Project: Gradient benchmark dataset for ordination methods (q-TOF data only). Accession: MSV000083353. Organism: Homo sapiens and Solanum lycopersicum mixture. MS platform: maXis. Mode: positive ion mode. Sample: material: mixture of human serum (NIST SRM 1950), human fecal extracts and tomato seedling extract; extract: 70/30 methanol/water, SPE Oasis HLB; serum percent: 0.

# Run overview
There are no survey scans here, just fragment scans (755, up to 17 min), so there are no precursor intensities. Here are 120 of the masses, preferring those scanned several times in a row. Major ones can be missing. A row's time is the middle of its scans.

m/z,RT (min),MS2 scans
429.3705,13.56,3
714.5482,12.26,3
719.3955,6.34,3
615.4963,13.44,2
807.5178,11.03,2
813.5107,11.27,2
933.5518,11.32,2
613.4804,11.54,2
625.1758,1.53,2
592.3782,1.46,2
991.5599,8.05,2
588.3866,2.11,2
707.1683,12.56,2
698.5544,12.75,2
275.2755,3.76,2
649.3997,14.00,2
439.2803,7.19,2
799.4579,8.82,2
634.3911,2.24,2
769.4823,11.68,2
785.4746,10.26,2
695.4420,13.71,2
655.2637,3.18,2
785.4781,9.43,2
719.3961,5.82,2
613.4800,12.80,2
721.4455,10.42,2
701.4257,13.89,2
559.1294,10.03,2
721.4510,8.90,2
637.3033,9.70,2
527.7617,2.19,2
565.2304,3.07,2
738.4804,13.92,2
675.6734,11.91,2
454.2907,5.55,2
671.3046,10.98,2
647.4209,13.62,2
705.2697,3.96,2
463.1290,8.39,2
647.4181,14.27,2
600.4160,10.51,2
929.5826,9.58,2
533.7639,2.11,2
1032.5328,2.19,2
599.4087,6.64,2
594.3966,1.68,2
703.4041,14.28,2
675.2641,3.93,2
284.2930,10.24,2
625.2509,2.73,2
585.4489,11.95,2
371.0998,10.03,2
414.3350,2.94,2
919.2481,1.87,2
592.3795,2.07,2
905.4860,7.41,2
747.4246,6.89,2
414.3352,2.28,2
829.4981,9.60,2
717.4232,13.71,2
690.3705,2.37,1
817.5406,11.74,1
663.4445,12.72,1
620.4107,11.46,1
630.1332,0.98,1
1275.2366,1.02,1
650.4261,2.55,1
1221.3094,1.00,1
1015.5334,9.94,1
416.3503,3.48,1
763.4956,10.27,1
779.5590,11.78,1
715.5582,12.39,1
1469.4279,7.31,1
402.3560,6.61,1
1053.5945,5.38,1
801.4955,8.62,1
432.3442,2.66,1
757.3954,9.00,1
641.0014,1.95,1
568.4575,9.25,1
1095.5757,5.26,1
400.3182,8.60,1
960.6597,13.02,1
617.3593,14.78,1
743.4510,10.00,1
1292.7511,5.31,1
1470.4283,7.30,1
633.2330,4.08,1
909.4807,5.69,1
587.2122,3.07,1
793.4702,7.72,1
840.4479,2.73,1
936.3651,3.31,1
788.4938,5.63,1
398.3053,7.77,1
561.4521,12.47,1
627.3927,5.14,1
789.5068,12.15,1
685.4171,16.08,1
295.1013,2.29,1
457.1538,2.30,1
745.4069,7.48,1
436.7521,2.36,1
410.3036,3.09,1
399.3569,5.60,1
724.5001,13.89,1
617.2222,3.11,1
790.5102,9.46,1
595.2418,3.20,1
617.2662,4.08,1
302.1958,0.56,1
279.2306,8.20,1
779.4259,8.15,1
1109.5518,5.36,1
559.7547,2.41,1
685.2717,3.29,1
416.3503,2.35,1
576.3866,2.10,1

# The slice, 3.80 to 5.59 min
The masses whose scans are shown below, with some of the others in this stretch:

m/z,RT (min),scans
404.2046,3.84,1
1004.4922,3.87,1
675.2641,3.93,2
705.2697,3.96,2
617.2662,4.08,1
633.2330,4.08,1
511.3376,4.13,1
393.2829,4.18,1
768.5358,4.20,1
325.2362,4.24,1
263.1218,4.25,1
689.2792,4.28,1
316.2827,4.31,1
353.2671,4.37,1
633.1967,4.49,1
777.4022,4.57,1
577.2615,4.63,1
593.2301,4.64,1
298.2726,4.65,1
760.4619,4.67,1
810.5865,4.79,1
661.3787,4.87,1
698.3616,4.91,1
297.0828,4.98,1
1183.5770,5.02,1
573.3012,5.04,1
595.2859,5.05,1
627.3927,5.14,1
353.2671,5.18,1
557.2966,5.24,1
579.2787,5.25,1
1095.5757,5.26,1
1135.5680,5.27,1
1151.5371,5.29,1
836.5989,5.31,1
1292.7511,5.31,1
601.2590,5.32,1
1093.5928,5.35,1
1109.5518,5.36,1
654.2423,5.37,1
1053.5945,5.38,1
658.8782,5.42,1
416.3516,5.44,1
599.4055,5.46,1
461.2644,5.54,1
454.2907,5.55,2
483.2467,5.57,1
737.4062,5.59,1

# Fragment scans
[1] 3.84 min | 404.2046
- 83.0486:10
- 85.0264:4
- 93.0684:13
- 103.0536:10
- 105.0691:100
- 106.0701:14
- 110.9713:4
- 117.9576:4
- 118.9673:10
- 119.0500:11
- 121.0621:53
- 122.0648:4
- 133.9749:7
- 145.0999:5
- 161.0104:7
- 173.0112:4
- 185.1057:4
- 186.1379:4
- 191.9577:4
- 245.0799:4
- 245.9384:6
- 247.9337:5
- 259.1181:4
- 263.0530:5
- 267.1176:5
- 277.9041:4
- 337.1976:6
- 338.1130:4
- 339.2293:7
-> Ion formula probably C22H30NO6+. Another ion of the same compound would help confirm this.
Assigned peaks: 263.0530 = C13H11O6+ (C9H19N lost) | 245.0799 = C14H13O4+ (C8H17NO2 lost) | 145.0999 = C11H13+ | 105.0691 = C8H9+ | 103.0536 = C8H7+ | 93.0684 = C7H9+ | 83.0486 = C5H7O+

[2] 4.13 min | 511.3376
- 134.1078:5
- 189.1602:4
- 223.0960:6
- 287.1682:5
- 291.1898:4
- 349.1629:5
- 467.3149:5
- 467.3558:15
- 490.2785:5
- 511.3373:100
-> Ion formula probably C30H48NaO5+. Another ion of the same compound would help confirm this.

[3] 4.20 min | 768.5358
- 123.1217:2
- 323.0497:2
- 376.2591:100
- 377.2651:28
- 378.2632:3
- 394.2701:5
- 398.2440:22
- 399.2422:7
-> Tentatively CC(C)(C)C(=O)Nc1cc(NC(=O)C(C)(C)C)cc(NC(=O)C(C)(C)C)c1 (C21H33N3O3, [2M+NH4]+). Another ion of the same compound would help confirm this.
Assigned peaks: 394.2701 = C22H32N7+

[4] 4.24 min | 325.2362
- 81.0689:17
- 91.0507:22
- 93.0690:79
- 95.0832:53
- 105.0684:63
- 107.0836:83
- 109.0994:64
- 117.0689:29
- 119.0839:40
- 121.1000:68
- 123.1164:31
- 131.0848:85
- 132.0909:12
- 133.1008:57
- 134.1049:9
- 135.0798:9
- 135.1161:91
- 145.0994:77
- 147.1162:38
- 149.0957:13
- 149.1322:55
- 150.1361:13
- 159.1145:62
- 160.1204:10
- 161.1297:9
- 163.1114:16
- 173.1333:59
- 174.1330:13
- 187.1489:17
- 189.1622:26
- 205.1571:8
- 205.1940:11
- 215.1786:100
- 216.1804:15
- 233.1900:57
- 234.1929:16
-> Probably MG 16:3, C19H32O4, as [M+H]+.
Assigned peaks: 215.1786 = C16H23+ | 205.1940 = C15H25+ (C4H8O4 lost) | 205.1571 = C14H21O+ (C5H12O3 lost) | 189.1622 = C14H21+ (C5H12O4 lost) | 163.1114 = C11H15O+ (C8H18O3 lost) | 149.1322 = C11H17+ (C8H16O4 lost) | 149.0957 = C10H13O+ (C9H20O3 lost) | 147.1162 = C11H15+ (C8H18O4 lost) | 145.0994 = C11H13+ | 135.1161 = C10H15+ (C9H18O4 lost) | 135.0798 = C9H11O+ (C10H22O3 lost) | 133.1008 = C10H13+ (C9H20O4 lost) | 131.0848 = C10H11+ | 123.1164 = C9H15+ | 121.1000 = C9H13+ | 119.0839 = C9H11+ | 117.0689 = C9H9+ | 105.0684 = C8H9+ | 93.0690 = C7H9+ | 81.0689 = C6H9+

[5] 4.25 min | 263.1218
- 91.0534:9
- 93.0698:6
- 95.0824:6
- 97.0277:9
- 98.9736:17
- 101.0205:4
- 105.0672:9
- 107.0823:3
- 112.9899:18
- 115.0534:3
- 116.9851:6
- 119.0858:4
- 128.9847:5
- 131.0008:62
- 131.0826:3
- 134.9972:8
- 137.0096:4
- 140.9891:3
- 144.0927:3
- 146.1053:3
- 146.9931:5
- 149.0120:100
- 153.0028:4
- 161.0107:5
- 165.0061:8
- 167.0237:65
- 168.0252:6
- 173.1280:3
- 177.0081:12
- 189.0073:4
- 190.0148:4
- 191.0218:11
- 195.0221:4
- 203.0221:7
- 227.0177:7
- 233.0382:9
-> Fragments with one fitting formula: 97.0277 C5H5O2+, 93.0698 C7H9+, 91.0534 C7H7+. No confident formula. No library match.

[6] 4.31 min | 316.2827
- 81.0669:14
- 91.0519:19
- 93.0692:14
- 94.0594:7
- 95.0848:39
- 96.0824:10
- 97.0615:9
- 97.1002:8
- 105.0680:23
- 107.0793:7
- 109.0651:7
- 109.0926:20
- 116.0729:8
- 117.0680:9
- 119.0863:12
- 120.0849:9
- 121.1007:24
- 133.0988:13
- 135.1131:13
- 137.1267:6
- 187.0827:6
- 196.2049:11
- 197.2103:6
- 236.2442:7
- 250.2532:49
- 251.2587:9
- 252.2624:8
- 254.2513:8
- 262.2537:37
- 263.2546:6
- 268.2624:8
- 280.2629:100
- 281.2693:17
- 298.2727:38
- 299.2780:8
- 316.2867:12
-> Ion formula probably C18H38NO3+.

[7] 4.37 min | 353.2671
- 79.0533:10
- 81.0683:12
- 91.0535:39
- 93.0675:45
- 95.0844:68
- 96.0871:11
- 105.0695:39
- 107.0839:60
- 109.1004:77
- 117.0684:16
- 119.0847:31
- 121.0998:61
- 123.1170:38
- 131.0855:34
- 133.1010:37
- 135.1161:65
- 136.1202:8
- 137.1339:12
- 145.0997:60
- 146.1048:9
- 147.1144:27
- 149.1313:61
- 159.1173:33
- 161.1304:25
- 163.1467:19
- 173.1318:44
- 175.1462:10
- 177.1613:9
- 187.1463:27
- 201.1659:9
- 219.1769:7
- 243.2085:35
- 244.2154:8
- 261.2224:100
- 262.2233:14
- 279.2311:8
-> Ion formula C21H37O4+; adduct and structure open. Likely class: Fatty Acyls.
Assigned peaks: 279.2311 = C18H31O2+ (C3H6O2 lost) | 243.2085 = C18H27+ | 187.1463 = C14H19+ | 175.1462 = C13H19+ (C8H18O4 lost) | 173.1318 = C13H17+ | 163.1467 = C12H19+ (C9H18O4 lost) | 149.1313 = C11H17+ | 145.0997 = C11H13+ | 135.1161 = C10H15+ | 133.1010 = C10H13+ | 131.0855 = C10H11+ | 123.1170 = C9H15+ | 121.0998 = C9H13+ | 119.0847 = C9H11+ | 117.0684 = C9H9+ | 109.1004 = C8H13+ | 105.0695 = C8H9+ | 95.0844 = C7H11+ | 91.0535 = C7H7+ | 79.0533 = C6H7+

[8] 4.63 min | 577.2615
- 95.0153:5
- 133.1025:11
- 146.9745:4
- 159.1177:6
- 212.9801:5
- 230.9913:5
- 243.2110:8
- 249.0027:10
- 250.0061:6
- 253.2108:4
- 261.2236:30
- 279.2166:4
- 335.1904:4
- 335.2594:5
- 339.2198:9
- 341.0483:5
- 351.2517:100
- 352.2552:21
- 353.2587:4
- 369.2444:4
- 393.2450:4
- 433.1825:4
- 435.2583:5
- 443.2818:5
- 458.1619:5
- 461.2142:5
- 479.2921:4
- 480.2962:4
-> A weak lead: SQMG 16:1, C25H46O11S, [M+Na]+.
Assigned peaks: 461.2142 = C20H38NaO8S+ (C5H8O3 lost) | 443.2818 = C20H43O10+ (C5H3NaOS lost) | 351.2517 = C21H35O4+ | 341.0483 = C9H18NaO10S+ | 335.2594 = C18H39O3S+ | 261.2236 = C15H33OS+ | 249.0027 = C6H10NaO7S+ | 95.0153 = C2H7O2S+

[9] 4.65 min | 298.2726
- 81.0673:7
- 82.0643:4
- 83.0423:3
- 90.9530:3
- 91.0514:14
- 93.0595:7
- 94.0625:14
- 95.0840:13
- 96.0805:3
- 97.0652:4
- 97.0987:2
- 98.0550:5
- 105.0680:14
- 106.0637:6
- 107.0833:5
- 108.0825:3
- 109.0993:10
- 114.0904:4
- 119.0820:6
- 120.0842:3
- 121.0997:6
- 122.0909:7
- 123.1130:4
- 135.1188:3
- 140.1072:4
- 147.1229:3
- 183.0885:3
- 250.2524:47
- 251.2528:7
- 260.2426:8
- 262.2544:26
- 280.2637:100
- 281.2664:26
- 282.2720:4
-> Ion formula probably C18H36NO2+. Another ion of the same compound would help confirm this.

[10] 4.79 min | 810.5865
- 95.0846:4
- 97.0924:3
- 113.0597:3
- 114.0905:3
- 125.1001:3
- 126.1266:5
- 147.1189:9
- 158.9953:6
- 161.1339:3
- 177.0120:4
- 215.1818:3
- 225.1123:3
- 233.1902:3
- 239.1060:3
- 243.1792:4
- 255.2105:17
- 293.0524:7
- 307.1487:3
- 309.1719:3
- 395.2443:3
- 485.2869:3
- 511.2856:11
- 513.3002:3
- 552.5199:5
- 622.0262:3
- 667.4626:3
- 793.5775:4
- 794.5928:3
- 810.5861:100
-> Fragments with one fitting formula: 126.1266 C8H16N+, 114.0905 C6H12NO+, 95.0846 C7H11+. No confident formula. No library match.

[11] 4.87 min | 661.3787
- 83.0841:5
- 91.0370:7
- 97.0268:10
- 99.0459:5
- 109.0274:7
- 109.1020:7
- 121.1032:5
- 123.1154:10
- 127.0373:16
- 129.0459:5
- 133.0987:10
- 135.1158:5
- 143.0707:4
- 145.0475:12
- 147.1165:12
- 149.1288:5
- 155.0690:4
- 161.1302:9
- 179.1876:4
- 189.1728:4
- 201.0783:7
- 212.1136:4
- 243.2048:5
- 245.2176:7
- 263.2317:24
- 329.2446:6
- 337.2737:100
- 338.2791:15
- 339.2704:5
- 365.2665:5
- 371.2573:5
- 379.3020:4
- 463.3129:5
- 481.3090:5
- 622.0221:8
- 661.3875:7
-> Mass differences fit C12H20O10 to 337.2737. Fragments with one fitting formula: 109.0274 C6H5O2+. No confident formula. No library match.

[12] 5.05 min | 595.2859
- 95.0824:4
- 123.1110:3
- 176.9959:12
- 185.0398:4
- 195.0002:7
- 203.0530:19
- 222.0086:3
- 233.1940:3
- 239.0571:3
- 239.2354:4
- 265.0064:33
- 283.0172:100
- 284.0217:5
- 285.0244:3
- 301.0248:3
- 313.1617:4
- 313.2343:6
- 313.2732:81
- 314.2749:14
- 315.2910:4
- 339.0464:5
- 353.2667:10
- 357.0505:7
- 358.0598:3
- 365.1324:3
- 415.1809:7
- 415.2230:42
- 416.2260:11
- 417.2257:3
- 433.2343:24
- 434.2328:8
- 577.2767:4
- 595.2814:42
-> Mass differences fit C6H10O5 to 433.2343, C6H12O6 to 415.2230. No confident formula. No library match.

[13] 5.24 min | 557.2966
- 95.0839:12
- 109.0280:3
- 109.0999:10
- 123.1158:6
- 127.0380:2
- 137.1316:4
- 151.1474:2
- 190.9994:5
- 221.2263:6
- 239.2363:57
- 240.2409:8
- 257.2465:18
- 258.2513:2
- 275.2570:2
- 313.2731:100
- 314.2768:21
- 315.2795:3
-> Ion formula C25H49O11S+; adduct and structure open.

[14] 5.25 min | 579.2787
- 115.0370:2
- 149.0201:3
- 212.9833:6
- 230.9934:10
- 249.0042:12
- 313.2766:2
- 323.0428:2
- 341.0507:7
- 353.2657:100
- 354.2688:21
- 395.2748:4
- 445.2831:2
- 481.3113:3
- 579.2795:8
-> Probably SQMG 16:0, C25H48O11S, as [M+Na]+.
Assigned peaks: 579.2795 = C25H48NaO11S+ precursor | 353.2657 = C21H37O4+ | 341.0507 = C11H17O10S+ | 249.0042 = C8H9O7S+

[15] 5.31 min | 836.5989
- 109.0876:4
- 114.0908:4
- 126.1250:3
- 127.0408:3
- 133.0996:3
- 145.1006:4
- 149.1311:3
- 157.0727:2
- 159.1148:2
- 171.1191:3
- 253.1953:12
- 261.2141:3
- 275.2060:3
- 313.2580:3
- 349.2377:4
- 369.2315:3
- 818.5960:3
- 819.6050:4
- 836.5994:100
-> Fragments with one fitting formula: 149.1311 C11H17+, 145.1006 C11H13+, 114.0908 C6H12NO+. No confident formula. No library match.

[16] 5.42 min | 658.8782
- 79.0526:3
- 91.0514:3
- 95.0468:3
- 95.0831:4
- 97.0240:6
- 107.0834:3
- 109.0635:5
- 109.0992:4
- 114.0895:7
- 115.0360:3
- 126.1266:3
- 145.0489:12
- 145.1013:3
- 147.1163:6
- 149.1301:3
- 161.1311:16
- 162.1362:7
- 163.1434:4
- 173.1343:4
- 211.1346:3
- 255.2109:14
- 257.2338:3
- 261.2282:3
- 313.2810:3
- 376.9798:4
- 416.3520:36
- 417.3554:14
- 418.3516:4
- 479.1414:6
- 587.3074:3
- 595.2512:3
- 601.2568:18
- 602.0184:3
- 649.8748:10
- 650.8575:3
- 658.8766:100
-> Fragments with one fitting formula: 163.1434 C7H19N2O2+, 161.1311 C12H17+, 147.1163 C11H15+, 145.0489 C6H9O4+, 126.1266 C8H16N+. No confident formula. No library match.

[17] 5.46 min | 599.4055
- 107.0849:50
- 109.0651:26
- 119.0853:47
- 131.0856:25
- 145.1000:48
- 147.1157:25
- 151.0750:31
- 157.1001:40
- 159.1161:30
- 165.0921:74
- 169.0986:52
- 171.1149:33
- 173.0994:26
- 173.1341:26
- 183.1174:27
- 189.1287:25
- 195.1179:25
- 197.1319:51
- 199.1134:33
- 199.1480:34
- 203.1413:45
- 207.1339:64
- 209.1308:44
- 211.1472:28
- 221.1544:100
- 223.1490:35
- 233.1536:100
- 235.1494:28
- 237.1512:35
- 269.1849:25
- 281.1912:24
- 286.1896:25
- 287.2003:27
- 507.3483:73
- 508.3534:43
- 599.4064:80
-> Ion formula probably C40H55O4+. This spectrum alone may not be enough to confirm it.

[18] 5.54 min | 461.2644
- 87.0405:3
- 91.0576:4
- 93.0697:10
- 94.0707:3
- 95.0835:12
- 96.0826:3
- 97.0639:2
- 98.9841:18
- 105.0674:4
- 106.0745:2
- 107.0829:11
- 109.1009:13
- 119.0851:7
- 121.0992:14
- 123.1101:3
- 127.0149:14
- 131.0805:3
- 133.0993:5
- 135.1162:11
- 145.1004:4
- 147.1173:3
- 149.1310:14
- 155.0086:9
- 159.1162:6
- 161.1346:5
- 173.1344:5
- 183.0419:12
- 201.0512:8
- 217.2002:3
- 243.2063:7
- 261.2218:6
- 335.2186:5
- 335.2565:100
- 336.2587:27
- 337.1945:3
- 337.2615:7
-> [M+H]+ of C23H41O7P; a weak lead is CCC=CCC=CCC=CCCCCCCCC(=O)OCC(O)COP(=O)(O)OCC or something close to it. Likely class: Glycerophospholipids.
Assigned peaks: 335.2565 = C21H35O3+ (C2H7O4P lost) | 201.0512 = C5H14O6P+ | 159.1162 = C12H15+ | 155.0086 = C3H8O5P+ | 149.1310 = C11H17+ | 135.1162 = C10H15+ | 127.0149 = C2H8O4P+ | 119.0851 = C9H11+ | 109.1009 = C8H13+ | 98.9841 = H4O4P+ | 93.0697 = C7H9+
Structure candidates for C23H41O7P [M+H]+, most likely first: CCC=CCC=CCC=CCCCCCCCC(=O)OCC(O)COP(=O)(O)OCC: 0.26 | CCC=CCC=CCC=CCCCCCCCC(=O)OC(CO)COP(=O)(O)OCC (in silico): 0.04 | not listed: 0.70

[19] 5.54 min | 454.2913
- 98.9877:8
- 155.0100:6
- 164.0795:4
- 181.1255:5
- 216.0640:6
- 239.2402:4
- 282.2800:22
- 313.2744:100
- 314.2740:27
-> Ion formula C21H45NO7P+; adduct and structure open. A better scan would help confirm this.

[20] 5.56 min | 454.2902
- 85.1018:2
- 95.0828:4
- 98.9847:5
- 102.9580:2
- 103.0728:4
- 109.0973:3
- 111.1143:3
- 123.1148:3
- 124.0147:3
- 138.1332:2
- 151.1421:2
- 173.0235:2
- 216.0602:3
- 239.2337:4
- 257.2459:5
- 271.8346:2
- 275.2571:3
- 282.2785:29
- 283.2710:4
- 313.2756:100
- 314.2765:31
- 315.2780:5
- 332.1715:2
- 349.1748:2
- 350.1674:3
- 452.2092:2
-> Ion formula C21H45NO7P+; adduct and structure open. A better scan would help confirm this.

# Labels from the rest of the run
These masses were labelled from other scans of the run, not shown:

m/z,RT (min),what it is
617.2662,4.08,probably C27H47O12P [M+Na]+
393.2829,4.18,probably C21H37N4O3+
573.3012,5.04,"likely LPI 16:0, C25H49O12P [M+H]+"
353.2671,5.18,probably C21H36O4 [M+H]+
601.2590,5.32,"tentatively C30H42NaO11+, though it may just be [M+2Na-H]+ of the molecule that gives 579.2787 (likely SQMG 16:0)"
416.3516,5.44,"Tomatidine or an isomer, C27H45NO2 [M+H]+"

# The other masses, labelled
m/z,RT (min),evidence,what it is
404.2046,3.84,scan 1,tentatively C22H30NO6+
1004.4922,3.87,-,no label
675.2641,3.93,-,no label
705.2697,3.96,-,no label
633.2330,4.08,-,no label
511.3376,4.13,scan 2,tentatively C30H48NaO5+
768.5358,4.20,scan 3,"tentatively CC(C)(C)C(=O)Nc1cc(NC(=O)C(C)(C)C)cc(NC(=O)C(C)(C)C)c1, C21H33N3O3 [2M+NH4]+, usually a lab contaminant"
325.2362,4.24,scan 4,"likely MG 16:3, C19H32O4 [M+H]+"
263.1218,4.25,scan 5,no label
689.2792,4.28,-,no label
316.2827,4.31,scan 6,tentatively C18H38NO3+
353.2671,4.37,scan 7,C21H37O4+
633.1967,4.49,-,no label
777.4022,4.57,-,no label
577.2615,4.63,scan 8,"tentatively SQMG 16:1, C25H46O11S [M+Na]+"
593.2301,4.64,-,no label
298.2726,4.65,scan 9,tentatively C18H36NO2+
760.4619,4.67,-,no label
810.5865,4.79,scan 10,no label
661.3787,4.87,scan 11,no label
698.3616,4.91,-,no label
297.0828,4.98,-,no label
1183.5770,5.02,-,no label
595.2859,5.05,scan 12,no label
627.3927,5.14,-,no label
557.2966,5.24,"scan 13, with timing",probably [M+H]+ of the molecule that gives 579.2787 (likely SQMG 16:0)
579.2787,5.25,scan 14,"likely SQMG 16:0, C25H48O11S [M+Na]+"
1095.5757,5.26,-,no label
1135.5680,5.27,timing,probably [2M+Na]+ of the molecule that gives 579.2787 (likely SQMG 16:0)
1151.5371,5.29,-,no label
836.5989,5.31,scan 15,no label
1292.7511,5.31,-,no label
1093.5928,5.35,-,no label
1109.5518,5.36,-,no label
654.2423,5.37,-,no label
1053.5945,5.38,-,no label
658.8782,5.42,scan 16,no label
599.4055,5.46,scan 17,tentatively C40H55O4+
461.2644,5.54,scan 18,"tentatively CCC=CCC=CCC=CCCCCCCCC(=O)OCC(O)COP(=O)(O)OCC or an isomer, C23H41O7P [M+H]+"
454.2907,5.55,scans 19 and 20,probably C21H45NO7P+
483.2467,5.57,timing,probably [M+Na]+ of the molecule that gives 461.2644 (tentatively CCC=CCC=CCC=CCCCCCCCC(=O)OCC(O)COP(=O)(O)OCC or an isomer)
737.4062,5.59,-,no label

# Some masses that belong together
- At 5.25 min, 3 masses probably come from one molecule, likely SQMG 16:0 (C25H48O11S): 579.2787 [M+Na]+, 557.2966 [M+H]+ and 1135.5680 [2M+Na]+.
- At 5.54 min, 2 masses probably come from one molecule, tentatively CCC=CCC=CCC=CCCCCCCCC(=O)OCC(O)COP(=O)(O)OCC or an isomer (C23H41O7P): 461.2644 [M+H]+ and 483.2467 [M+Na]+.